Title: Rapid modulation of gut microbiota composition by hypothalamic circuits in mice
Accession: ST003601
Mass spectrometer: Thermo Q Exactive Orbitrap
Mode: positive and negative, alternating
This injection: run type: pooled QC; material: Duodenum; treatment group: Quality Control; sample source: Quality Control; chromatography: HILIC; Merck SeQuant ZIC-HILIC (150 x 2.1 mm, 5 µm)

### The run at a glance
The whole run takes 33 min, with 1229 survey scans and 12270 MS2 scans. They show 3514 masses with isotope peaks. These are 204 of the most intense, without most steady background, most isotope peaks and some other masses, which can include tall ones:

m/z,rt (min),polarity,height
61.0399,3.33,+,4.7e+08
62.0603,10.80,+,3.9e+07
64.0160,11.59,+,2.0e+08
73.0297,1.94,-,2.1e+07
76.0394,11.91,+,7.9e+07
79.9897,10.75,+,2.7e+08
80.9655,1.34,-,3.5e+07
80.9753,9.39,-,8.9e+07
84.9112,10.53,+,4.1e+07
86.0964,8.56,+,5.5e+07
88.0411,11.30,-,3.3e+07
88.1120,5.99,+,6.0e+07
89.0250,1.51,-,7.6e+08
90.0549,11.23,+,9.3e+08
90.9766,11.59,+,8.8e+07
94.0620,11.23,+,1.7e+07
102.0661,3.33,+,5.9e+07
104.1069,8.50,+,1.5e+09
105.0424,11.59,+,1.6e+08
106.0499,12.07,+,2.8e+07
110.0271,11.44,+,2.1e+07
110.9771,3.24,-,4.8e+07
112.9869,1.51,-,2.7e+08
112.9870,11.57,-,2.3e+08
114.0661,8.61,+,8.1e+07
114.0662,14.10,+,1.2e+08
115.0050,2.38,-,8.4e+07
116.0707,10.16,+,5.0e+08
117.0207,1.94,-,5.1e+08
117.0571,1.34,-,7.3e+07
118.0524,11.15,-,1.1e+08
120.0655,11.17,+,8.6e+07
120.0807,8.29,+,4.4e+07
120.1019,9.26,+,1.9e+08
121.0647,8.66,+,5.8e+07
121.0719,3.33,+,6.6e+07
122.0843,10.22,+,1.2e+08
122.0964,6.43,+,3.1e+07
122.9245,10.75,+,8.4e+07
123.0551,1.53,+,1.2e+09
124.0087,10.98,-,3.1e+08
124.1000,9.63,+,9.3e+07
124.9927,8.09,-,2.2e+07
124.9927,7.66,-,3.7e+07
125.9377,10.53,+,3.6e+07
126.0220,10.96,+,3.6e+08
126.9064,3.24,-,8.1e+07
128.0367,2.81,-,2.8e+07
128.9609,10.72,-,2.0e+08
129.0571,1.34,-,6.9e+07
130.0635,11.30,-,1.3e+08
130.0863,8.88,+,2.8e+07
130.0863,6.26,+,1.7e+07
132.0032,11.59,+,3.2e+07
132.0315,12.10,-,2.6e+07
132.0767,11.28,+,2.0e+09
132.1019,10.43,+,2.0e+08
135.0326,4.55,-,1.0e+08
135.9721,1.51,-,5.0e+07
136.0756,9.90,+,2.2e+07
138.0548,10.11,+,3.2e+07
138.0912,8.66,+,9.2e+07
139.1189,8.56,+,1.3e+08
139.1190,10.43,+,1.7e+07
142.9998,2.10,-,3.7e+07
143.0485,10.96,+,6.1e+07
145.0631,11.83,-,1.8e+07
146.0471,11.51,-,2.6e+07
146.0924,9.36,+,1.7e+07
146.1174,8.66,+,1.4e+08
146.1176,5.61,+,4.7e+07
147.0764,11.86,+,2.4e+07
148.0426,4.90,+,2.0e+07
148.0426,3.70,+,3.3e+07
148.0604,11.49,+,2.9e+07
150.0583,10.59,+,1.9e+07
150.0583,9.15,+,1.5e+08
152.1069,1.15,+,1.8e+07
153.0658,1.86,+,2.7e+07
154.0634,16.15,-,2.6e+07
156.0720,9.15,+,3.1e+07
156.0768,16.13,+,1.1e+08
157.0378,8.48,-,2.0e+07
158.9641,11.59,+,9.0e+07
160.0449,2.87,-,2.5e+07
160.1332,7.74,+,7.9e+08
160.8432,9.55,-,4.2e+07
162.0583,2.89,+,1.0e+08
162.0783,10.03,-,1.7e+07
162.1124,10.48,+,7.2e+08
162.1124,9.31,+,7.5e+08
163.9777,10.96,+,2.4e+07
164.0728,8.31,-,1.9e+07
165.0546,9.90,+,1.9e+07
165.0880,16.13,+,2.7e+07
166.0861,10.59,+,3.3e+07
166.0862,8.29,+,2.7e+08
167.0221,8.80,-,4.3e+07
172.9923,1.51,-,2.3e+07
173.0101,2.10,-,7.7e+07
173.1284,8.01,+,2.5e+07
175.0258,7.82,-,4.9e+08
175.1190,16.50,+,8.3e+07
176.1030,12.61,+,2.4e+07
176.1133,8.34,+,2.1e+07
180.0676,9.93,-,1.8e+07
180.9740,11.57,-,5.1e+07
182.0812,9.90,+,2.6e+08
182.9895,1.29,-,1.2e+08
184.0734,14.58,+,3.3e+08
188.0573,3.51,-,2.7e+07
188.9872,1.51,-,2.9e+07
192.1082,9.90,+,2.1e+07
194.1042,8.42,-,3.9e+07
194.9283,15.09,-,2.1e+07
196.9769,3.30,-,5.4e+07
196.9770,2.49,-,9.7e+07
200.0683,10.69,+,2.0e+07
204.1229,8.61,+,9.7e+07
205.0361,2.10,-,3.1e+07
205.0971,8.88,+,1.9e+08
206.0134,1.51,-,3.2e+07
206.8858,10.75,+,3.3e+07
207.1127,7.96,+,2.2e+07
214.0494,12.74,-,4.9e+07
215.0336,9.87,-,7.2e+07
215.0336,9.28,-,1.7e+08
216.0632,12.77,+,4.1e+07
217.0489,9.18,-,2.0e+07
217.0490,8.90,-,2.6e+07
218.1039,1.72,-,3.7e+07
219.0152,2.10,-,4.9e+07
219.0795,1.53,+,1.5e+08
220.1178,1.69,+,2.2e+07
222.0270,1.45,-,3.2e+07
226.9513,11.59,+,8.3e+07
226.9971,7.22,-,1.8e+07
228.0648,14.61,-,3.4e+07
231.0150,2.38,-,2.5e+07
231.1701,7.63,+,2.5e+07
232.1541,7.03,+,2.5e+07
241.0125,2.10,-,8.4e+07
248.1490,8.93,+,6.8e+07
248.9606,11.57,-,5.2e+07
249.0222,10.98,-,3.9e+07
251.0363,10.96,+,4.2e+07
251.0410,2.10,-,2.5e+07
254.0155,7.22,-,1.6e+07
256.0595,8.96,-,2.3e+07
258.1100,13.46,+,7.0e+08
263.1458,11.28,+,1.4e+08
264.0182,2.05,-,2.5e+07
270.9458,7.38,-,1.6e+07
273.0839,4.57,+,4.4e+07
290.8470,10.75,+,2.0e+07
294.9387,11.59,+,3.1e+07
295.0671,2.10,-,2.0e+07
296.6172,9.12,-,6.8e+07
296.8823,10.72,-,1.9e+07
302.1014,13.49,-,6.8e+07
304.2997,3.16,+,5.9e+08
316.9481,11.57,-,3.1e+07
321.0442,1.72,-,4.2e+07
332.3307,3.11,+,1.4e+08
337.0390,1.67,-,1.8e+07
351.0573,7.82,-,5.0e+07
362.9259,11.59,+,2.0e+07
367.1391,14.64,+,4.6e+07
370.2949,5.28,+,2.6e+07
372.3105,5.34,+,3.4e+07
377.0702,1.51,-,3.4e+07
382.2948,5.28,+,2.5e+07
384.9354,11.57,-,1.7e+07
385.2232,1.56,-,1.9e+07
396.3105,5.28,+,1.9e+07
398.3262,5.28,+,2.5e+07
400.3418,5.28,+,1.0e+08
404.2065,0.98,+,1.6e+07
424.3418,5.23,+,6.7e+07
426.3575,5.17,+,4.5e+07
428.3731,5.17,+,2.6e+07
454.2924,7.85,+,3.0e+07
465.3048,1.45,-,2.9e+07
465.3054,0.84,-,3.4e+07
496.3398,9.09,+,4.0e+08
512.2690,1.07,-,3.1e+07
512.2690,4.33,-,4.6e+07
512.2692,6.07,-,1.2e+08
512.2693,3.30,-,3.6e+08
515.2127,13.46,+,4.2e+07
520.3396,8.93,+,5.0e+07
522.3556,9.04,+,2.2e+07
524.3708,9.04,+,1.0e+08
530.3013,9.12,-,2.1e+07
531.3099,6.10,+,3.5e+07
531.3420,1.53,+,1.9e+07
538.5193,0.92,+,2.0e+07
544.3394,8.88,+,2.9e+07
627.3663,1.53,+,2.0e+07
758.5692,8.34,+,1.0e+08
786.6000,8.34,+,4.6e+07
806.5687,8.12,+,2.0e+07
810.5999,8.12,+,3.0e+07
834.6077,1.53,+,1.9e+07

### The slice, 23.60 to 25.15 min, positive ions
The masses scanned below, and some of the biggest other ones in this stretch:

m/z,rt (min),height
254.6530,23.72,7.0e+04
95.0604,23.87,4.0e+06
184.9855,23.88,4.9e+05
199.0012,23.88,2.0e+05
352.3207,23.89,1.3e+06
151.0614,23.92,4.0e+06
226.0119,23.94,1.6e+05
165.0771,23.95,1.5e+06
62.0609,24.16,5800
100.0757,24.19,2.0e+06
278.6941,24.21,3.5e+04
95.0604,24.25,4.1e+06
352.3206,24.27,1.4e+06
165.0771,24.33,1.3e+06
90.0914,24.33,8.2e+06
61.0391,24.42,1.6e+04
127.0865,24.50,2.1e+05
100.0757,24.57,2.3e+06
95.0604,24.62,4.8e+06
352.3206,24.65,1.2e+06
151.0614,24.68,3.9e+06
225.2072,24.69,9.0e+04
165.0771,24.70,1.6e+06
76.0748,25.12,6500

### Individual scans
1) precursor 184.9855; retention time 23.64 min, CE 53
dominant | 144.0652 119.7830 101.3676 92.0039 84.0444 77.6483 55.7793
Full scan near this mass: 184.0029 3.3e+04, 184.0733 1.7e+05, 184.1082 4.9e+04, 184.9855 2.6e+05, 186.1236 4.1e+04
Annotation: Likely inorganic or metal-containing ion. A better scan would help confirm this.

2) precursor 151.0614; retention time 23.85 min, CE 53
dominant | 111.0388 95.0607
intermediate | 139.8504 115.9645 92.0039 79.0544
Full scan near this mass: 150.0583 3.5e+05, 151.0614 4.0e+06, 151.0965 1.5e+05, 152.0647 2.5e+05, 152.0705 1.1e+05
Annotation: Ion formula probably C6H7N4O+. Much of the strong signal is not assigned to this ion.

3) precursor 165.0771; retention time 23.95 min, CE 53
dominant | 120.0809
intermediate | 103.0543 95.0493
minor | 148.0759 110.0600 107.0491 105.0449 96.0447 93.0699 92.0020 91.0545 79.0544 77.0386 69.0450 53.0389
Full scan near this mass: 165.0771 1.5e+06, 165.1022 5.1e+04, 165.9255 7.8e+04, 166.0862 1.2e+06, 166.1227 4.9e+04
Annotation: The ion is C7H9N4O+. A better scan would help confirm this. Much of the strong signal is not assigned to this ion.

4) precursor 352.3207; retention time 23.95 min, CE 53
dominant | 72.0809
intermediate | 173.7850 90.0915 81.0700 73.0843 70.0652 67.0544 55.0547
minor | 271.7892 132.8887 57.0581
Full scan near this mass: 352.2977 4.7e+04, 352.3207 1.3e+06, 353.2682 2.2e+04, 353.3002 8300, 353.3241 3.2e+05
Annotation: [M+H]+ of C22H41NO2; a weak lead is 2-(dimethylamino)ethyl (9Z,12Z)-octadeca-9,12-dienoate, CCCCCC=CCC=CCCCCCCCC(=O)OCCN(C)C or something close to it.
Peak formulas, by exact mass: 90.0915 C4H12NO+ | 81.0700 C6H9+ | 72.0809 C4H10N+ | 70.0652 C4H8N+ | 67.0544 C5H7+ | 55.0547 C4H7+

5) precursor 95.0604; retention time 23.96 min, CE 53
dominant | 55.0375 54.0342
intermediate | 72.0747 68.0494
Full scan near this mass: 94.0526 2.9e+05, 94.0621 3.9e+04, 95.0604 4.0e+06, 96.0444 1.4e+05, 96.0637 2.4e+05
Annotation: The ion is C5H7N2+. Much of the strong signal is not assigned to this ion.

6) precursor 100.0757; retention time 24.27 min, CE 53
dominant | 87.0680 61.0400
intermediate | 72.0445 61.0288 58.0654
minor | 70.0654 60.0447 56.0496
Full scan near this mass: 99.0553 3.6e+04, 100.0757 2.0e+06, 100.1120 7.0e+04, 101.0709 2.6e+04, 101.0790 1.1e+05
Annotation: The ion is C5H10NO+.
Peak formulas, by exact mass: 72.0445 C3H6NO+ loss of C2H4 | 70.0654 C4H8N+ loss of CH2O | 58.0654 C3H8N+ loss of C2H2O | 56.0496 C3H6N+ loss of C2H4O

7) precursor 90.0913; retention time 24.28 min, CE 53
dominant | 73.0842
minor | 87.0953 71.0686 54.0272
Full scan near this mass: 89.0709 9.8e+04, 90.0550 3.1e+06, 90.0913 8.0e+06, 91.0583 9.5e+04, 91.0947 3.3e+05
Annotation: Ion formula probably C4H12NO+. Much of the strong signal is not assigned to this ion.

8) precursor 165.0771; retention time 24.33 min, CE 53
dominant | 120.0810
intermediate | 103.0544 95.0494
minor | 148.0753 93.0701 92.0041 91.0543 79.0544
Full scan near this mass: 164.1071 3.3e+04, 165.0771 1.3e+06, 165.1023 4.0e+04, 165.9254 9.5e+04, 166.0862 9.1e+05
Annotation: The ion is C7H9N4O+. A better scan would help confirm this. Much of the strong signal is not assigned to this ion.

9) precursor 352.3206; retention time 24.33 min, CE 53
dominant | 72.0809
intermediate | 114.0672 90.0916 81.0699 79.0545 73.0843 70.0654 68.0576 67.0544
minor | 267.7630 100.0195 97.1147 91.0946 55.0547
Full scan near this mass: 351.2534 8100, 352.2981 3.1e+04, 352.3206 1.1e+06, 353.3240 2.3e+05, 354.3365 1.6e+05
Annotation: [M+H]+ of C22H41NO2; a weak lead is 2-(dimethylamino)ethyl (9Z,12Z)-octadeca-9,12-dienoate, CCCCCC=CCC=CCCCCCCCC(=O)OCCN(C)C or something close to it.
Peak formulas, by exact mass: 90.0916 C4H12NO+ | 81.0699 C6H9+ | 79.0545 C6H7+ | 72.0809 C4H10N+ | 70.0654 C4H8N+ | 67.0544 C5H7+ | 55.0547 C4H7+

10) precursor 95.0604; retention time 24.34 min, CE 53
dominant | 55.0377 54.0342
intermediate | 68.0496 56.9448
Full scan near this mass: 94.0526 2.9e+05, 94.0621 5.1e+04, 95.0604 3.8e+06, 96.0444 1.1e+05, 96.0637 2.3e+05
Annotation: The ion is C5H7N2+. Much of the strong signal is not assigned to this ion.

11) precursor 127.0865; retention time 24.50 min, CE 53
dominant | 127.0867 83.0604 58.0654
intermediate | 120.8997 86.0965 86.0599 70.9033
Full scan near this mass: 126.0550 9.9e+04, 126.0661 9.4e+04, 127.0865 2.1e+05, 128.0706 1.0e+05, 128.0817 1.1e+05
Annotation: The ion is C6H11N2O+.
Peak formulas, by exact mass: 127.0867 C6H11N2O+ precursor | 86.0599 C4H8NO+ loss of C2H3N | 83.0604 C4H7N2+ loss of C2H4O | 58.0654 C3H8N+ loss of C3H3NO

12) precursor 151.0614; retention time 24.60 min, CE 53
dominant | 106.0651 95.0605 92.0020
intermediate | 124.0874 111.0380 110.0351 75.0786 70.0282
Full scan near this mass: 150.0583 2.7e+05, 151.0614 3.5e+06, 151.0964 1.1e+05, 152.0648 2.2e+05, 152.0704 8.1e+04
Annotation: The ion is C6H7N4O+. A better scan would help confirm this.

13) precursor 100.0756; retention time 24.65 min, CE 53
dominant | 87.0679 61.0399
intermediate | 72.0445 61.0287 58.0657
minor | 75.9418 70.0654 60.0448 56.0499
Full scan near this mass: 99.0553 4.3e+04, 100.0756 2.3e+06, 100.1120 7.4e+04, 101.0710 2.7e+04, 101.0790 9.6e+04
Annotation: The ion is C5H10NO+.
Peak formulas, by exact mass: 72.0445 C3H6NO+ loss of C2H4 | 70.0654 C4H8N+ loss of CH2O | 58.0657 C3H8N+ loss of C2H2O | 56.0499 C3H6N+ loss of C2H4O

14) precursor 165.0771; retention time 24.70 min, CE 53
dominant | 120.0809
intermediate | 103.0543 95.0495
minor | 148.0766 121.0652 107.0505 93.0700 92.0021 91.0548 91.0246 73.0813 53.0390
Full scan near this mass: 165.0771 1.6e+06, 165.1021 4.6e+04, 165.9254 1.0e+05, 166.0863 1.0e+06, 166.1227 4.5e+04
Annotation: The ion is C7H9N4O+. A better scan would help confirm this. Much of the strong signal is not assigned to this ion.

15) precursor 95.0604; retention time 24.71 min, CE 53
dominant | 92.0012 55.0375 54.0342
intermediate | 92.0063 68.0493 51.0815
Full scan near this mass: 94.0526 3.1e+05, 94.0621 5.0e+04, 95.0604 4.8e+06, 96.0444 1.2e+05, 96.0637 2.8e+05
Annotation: The ion is C5H7N2+. Much of the strong signal is not assigned to this ion.

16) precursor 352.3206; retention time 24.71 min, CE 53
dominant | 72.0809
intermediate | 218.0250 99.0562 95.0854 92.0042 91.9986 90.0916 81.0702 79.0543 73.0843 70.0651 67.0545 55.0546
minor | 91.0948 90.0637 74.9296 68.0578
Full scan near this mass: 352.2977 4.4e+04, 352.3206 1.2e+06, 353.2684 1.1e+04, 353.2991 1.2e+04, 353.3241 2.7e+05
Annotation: [M+H]+ of C22H41NO2; a weak lead is 2-(dimethylamino)ethyl (9Z,12Z)-octadeca-9,12-dienoate, CCCCCC=CCC=CCCCCCCCC(=O)OCCN(C)C or something close to it.
Peak formulas, by exact mass: 95.0854 C7H11+ | 90.0916 C4H12NO+ | 81.0702 C6H9+ | 79.0543 C6H7+ | 72.0809 C4H10N+ | 70.0651 C4H8N+ | 67.0545 C5H7+ | 55.0546 C4H7+

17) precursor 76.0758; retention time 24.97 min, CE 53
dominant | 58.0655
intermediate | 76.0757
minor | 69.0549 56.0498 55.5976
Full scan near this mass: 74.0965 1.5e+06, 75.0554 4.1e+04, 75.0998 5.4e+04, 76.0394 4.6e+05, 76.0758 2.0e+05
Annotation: Likely formula C3H9NO ([M+H]+, ion C3H10NO+). The spectrum may be mixed.
Peak formulas, by exact mass: 76.0757 C3H10NO+ precursor | 58.0655 C3H8N+ loss of H2O
Possible structures for C3H9NO [M+H]+ (probability): Trimethylamine N-oxide, C[N+](C)(C)[O-] 0.34 | 1-Amino-2-propanol, CC(O)CN 0.04 | something else 0.62

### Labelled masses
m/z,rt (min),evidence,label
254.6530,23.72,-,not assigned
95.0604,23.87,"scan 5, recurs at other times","probably C5H7N2+ (the spectrum may be mixed) (perhaps background, or a peak's tail)"
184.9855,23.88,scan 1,probably an inorganic or metal-containing ion
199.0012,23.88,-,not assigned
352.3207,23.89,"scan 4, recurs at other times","tentatively 2-(dimethylamino)ethyl (9Z,12Z)-octadeca-9,12-dienoate or an isomer, C22H41NO2 [M+H]+ (perhaps background, or a peak's tail)"
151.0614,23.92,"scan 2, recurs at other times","tentatively C6H7N4O+ (the spectrum may be mixed) (perhaps background, or a peak's tail)"
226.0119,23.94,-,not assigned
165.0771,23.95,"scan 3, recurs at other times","probably C7H9N4O+ (the spectrum may be mixed) (perhaps background, or a peak's tail)"
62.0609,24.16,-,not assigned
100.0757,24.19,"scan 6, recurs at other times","C5H10NO+ (perhaps background, or a peak's tail)"
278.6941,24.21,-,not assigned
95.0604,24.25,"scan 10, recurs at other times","probably C5H7N2+ (the spectrum may be mixed) (perhaps background, or a peak's tail)"
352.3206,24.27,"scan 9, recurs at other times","tentatively 2-(dimethylamino)ethyl (9Z,12Z)-octadeca-9,12-dienoate or an isomer, C22H41NO2 [M+H]+ (perhaps background, or a peak's tail)"
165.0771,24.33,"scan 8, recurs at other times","probably C7H9N4O+ (the spectrum may be mixed) (perhaps background, or a peak's tail)"
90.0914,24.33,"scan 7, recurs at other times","tentatively C4H12NO+ (the spectrum may be mixed) (perhaps background, or a peak's tail)"
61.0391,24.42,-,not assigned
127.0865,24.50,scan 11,C6H11N2O+
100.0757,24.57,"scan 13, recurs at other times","C5H10NO+ (perhaps background, or a peak's tail)"
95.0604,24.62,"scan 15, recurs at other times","probably C5H7N2+ (the spectrum may be mixed) (perhaps background, or a peak's tail)"
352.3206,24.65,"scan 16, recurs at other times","tentatively 2-(dimethylamino)ethyl (9Z,12Z)-octadeca-9,12-dienoate or an isomer, C22H41NO2 [M+H]+ (perhaps background, or a peak's tail)"
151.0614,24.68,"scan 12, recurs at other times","probably C6H7N4O+ (perhaps background, or a peak's tail)"
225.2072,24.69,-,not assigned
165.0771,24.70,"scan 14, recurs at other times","probably C7H9N4O+ (the spectrum may be mixed) (perhaps background, or a peak's tail)"
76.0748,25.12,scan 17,probably C3H9NO [M+H]+ (the spectrum may be mixed)